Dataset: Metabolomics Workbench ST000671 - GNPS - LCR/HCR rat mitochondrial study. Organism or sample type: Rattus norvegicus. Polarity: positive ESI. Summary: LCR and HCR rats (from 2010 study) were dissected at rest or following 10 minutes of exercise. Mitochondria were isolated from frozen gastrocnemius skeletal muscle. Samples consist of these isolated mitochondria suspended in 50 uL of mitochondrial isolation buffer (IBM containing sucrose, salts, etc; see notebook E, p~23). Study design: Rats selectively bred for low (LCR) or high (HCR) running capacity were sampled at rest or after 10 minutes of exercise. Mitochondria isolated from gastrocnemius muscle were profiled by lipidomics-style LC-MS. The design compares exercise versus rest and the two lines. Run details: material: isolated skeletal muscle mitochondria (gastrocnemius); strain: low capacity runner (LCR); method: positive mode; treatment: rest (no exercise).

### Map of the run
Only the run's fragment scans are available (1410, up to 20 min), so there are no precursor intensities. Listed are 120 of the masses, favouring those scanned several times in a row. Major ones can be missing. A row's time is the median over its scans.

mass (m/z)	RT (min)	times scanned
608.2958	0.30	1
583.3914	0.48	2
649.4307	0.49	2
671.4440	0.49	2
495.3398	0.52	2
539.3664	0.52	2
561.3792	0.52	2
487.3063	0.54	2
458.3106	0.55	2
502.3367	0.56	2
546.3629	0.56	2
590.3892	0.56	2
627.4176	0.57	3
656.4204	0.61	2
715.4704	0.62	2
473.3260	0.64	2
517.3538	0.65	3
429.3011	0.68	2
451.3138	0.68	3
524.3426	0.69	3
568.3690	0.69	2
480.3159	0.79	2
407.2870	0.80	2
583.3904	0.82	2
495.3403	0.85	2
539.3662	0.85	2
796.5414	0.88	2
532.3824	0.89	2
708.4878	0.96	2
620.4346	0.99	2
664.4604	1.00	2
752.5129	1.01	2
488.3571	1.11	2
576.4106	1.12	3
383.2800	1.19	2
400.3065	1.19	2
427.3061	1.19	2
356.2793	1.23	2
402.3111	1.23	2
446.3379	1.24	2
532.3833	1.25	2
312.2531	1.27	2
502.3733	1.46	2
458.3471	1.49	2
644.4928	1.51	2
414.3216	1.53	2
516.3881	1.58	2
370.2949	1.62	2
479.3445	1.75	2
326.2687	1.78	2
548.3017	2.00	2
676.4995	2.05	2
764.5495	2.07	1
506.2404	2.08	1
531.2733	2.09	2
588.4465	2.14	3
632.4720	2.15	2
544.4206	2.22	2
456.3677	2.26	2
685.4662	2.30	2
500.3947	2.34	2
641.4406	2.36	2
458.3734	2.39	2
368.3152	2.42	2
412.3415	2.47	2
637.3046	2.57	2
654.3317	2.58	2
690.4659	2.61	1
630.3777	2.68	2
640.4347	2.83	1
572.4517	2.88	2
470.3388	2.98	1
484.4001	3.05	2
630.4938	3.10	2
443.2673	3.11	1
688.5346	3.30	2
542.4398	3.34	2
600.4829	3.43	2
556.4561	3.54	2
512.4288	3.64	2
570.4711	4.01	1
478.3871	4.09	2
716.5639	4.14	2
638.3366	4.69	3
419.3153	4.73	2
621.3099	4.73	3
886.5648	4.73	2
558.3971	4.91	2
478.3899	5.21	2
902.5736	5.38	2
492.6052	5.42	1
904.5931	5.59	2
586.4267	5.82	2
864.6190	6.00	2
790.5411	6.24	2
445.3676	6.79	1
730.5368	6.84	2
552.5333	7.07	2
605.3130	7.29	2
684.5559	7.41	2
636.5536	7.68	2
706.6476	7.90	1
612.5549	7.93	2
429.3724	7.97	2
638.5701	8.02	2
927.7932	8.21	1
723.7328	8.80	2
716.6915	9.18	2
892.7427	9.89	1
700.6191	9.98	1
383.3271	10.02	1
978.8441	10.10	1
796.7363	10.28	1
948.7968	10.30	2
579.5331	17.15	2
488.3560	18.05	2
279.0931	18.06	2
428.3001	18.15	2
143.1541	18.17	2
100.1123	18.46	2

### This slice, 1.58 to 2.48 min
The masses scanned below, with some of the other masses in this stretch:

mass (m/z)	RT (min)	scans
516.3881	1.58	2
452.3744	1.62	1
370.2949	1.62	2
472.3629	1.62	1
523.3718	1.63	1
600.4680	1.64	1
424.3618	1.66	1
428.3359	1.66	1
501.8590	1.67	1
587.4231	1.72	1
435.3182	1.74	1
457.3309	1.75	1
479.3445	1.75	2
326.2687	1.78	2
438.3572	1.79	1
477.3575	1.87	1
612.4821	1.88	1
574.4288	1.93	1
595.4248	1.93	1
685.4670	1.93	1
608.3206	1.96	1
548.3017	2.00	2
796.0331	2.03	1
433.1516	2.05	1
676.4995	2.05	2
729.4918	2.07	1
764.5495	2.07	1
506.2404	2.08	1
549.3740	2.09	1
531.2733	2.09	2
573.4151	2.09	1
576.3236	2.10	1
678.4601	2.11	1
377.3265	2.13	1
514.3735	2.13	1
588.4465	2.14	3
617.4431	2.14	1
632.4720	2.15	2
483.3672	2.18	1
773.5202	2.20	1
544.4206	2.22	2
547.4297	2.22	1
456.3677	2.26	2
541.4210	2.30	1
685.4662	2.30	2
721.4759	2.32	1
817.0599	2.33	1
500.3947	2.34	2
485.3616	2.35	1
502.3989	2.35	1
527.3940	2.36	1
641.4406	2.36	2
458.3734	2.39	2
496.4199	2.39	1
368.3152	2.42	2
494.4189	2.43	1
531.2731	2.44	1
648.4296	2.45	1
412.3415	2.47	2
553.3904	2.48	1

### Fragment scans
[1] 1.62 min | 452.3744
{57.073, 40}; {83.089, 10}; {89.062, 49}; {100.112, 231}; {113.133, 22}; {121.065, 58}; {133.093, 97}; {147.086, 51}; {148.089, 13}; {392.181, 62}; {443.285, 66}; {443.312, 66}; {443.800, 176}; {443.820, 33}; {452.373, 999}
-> Small ions: 113.133 C8H17+, 100.112 C6H14N+.

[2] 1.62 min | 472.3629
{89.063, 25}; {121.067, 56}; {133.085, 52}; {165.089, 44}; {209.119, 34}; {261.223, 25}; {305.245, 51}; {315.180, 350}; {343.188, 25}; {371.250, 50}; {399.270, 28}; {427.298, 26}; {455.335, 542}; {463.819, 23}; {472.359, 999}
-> Tentative composition C26H50NO6+. The call may need more than this one scan.
Peak formulas, by exact mass: 472.359 precursor; 455.335 C26H47O6+ (NH3 lost); 315.180 C16H27O6+

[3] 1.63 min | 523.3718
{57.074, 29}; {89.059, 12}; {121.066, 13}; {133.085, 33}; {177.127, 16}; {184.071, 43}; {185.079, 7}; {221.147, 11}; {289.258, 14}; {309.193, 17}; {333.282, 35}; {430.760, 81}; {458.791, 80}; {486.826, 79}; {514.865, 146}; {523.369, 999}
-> Small ions: 121.066 C8H9O+, 89.059 C4H9O2+.

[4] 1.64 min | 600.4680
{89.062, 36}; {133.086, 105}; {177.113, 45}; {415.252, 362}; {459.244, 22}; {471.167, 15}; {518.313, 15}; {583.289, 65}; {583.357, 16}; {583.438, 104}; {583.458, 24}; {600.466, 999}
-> Tentatively Polidocanol, CCCCCCCCCCCCOCCOCCOCCOCCOCCOCCOCCOCCOCCO or a related isomer (C30H62O10, [M+NH4]+). Likely class: Organooxygen compounds.
Peak formulas, by exact mass: 600.466 precursor; 583.438 C30H63O10+ (NH3 lost); 415.252 C18H39O10+; 177.113 C8H17O4+; 133.086 C6H13O3+

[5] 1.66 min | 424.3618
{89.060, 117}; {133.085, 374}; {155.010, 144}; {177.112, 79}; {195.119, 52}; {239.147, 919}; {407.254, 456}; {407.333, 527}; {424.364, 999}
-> [M+NH4]+ of C22H46O6; probably Laureth-5, CCCCCCCCCCCCOCCOCCOCCOCCOCCO or a near isomer.
Peak formulas, by exact mass: 424.364 precursor; 407.333 C22H47O6+ (NH3 lost); 239.147 C10H23O6+

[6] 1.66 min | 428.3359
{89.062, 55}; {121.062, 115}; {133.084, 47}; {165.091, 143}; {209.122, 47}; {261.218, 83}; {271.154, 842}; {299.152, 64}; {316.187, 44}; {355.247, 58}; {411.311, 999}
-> Mass differences fit NH3 to 411.311. Ranked ion formulas (unconfirmed): C24H46NO5+, score 0.89. The first would be C24H42O5 as [M+NH4]+. Assuming C24H46NO5+: peaks explained: 411.311 C24H43O5+, 355.247 C20H35O5+, 271.154 C14H23O5+, 165.091 C10H13O2+.

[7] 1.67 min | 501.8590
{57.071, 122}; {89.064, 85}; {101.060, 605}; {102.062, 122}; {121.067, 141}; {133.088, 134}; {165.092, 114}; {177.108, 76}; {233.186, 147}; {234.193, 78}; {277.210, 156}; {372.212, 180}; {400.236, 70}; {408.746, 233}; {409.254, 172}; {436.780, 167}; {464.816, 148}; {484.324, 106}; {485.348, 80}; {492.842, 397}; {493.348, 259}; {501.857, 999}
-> Small ions: 165.092 C10H13O2+, 101.060 C5H9O2+, 57.071 C4H9+.

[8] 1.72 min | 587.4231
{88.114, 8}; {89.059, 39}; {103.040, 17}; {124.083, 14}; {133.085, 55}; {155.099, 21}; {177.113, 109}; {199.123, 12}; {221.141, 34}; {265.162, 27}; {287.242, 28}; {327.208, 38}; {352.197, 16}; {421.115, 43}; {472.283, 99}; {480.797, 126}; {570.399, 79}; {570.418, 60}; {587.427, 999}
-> Mass differences fit NH3 to 570.399. Small ions: 89.059 C4H9O2+.

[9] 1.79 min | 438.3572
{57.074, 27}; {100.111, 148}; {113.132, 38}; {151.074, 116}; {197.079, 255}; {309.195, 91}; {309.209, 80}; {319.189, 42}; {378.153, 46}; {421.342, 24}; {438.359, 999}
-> Small ions: 113.132 C8H17+, 100.111 C6H14N+.

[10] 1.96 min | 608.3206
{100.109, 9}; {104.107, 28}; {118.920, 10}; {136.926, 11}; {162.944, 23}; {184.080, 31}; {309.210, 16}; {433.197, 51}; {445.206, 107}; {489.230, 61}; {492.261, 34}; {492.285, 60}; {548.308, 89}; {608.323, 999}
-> Small ions: 104.107 C5H14NO+. Ranked ion formulas (unconfirmed): C28H51NO11P+, score 0.10.

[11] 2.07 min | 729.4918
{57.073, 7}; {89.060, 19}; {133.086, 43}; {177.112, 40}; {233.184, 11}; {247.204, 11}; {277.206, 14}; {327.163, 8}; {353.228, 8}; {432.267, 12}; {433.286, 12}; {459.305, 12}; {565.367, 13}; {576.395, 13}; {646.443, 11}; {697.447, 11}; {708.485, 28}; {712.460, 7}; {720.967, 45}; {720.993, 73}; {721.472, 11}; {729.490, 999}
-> Small ions: 89.060 C4H9O2+.

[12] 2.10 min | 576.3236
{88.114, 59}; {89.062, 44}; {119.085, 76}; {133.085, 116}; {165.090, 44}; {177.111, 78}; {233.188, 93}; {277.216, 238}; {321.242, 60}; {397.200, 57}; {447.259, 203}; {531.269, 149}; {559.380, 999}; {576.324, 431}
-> Mass differences fit C2H7N to 531.269. Small ions: 119.085 C9H11+.

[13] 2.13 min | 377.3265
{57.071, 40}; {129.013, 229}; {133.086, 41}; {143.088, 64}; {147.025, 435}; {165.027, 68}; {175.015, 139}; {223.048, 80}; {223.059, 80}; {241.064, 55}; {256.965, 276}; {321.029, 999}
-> Tentative composition C21H45O5+. This scan alone may not settle the call.

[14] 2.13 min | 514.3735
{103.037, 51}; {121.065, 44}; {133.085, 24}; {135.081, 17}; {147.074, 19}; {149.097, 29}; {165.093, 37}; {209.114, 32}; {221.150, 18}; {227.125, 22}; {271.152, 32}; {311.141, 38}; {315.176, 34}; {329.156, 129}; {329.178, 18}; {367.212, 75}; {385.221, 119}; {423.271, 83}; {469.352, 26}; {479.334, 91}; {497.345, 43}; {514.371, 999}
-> Mass differences fit NH3 to 497.345, CH3NO to 469.352. Small ions: 149.097 C10H13O+, 121.065 C8H9O+.

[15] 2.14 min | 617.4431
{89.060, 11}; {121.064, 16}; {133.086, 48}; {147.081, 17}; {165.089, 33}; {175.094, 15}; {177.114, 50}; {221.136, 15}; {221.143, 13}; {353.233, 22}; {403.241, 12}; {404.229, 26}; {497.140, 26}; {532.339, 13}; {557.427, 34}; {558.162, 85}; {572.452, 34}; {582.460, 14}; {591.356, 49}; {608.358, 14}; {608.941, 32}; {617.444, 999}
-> Mass differences fit C2H4O2 to 557.427. Small ions: 89.060 C4H9O2+.

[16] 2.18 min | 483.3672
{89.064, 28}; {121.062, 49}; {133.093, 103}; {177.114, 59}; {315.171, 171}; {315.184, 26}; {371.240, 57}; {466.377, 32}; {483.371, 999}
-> Ion formula C28H51O6+; adduct and structure open. Another ion of the same compound would help confirm this.

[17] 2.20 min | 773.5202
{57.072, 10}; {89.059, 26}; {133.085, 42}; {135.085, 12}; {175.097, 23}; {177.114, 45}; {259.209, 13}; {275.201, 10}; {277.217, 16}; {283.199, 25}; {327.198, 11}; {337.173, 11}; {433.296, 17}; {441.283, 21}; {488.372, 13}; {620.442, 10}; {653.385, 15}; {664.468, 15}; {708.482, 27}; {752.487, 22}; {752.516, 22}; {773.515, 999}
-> Small ions: 89.059 C4H9O2+.

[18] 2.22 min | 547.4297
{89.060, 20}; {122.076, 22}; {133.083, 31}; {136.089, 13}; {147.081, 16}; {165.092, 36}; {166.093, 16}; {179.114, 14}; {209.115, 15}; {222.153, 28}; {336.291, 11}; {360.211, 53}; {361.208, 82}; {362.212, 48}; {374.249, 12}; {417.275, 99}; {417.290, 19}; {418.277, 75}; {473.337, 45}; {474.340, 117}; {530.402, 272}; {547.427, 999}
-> Mass differences fit NH3 to 530.402. Small ions: 89.060 C4H9O2+.

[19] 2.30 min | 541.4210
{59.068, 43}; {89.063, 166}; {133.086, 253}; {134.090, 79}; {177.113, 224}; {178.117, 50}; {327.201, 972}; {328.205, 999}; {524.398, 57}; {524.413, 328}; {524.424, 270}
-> Ion formula C30H57N2O6+; adduct and structure open. Another ion of the same compound would help confirm this.

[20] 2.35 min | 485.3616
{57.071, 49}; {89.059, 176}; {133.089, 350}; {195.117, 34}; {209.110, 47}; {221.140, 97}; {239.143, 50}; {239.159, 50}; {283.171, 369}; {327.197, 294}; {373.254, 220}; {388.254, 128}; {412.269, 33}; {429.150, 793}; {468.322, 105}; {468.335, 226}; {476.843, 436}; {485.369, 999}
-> Mass differences fit NH3 to 468.335. Small ions: 89.059 C4H9O2+.

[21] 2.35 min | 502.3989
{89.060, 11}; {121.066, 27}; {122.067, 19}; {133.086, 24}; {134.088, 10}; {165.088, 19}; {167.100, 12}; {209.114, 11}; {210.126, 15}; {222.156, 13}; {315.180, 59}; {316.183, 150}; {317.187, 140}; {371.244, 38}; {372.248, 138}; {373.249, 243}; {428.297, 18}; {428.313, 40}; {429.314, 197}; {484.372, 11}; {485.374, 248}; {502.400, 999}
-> Mass differences fit NH3 to 485.374. Ranked ion formulas (unconfirmed): C30H52N3O3+, score 0.87. Assuming C30H52N3O3+: fragments: 485.374 C30H49N2O3+, 429.314 C26H41N2O3+, 428.313 C27H42NO3+, 373.249 C22H33N2O3+, 317.187 C18H25N2O3+, 210.126 C15H16N+, 121.066 C8H9O+.

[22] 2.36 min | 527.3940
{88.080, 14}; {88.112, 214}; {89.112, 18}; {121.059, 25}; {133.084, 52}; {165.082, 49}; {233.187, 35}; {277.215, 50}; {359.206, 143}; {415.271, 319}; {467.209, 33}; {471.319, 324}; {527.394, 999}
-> Tentative composition C30H55O7+. Another ion of the same compound would help confirm this.

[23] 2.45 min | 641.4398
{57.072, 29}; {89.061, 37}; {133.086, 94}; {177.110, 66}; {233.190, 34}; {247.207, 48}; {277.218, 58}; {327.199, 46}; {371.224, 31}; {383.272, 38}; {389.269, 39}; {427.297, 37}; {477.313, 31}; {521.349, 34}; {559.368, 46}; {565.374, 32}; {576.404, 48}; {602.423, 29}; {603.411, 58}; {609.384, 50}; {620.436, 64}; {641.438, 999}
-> Small ions: 89.061 C4H9O2+.

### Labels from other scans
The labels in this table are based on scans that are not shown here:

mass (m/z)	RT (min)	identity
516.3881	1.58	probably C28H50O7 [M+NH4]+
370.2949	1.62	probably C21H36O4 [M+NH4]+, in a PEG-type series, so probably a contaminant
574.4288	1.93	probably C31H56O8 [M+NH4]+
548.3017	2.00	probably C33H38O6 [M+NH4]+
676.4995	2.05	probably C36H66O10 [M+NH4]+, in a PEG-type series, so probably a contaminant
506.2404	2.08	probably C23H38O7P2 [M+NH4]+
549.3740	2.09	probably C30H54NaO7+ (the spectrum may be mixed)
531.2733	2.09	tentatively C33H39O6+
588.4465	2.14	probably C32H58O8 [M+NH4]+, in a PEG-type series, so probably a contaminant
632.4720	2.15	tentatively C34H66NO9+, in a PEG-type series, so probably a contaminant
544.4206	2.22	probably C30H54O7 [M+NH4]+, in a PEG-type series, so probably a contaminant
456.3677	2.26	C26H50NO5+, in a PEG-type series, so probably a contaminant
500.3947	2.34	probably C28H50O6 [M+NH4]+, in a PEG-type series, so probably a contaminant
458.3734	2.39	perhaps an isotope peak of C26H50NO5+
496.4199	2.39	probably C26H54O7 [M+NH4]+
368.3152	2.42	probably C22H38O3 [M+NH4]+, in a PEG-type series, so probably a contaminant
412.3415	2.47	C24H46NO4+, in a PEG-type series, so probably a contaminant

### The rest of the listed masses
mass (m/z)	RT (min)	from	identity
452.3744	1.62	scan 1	unlabelled
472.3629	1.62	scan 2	tentatively C26H50NO6+
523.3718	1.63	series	likely a PEG-type polymer or detergent, in a series 44.026 Da apart in neutral mass
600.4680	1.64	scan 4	tentatively Polidocanol or an isomer, C30H62O10 [M+NH4]+, usually a lab contaminant
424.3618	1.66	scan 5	likely Laureth-5 or an isomer, C22H46O6 [M+NH4]+, usually a lab contaminant
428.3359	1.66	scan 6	unlabelled
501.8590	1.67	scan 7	unlabelled
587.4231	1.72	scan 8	unlabelled
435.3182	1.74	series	likely a PEG-type polymer or detergent, in a series 44.026 Da apart in neutral mass
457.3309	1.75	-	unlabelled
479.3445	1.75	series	likely a PEG-type polymer or detergent, in a series 44.026 Da apart in neutral mass
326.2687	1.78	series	likely a PEG-type polymer or detergent, in a series 44.026 Da apart in neutral mass
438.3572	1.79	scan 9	unlabelled
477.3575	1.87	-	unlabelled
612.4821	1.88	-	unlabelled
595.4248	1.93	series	likely a PEG-type polymer or detergent, in a series 44.026 Da apart in neutral mass
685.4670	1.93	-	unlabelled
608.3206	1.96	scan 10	unlabelled
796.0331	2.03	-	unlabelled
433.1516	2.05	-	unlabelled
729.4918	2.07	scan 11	unlabelled
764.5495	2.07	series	likely a PEG-type polymer or detergent, in a series 44.026 Da apart in neutral mass
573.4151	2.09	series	likely a PEG-type polymer or detergent, in a series 44.026 Da apart in neutral mass
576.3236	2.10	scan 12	unlabelled
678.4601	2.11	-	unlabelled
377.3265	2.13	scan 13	tentatively C21H45O5+
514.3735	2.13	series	likely a PEG-type polymer or detergent, in a series 44.026 Da apart in neutral mass
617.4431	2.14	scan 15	unlabelled
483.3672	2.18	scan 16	probably C28H51O6+
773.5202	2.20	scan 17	unlabelled
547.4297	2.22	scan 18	unlabelled
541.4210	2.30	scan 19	probably C30H57N2O6+
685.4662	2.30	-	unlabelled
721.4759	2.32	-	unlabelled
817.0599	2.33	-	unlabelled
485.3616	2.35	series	likely a PEG-type polymer or detergent, in a series 44.026 Da apart in neutral mass
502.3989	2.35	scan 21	unlabelled
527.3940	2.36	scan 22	tentatively C30H55O7+
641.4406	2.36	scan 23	unlabelled
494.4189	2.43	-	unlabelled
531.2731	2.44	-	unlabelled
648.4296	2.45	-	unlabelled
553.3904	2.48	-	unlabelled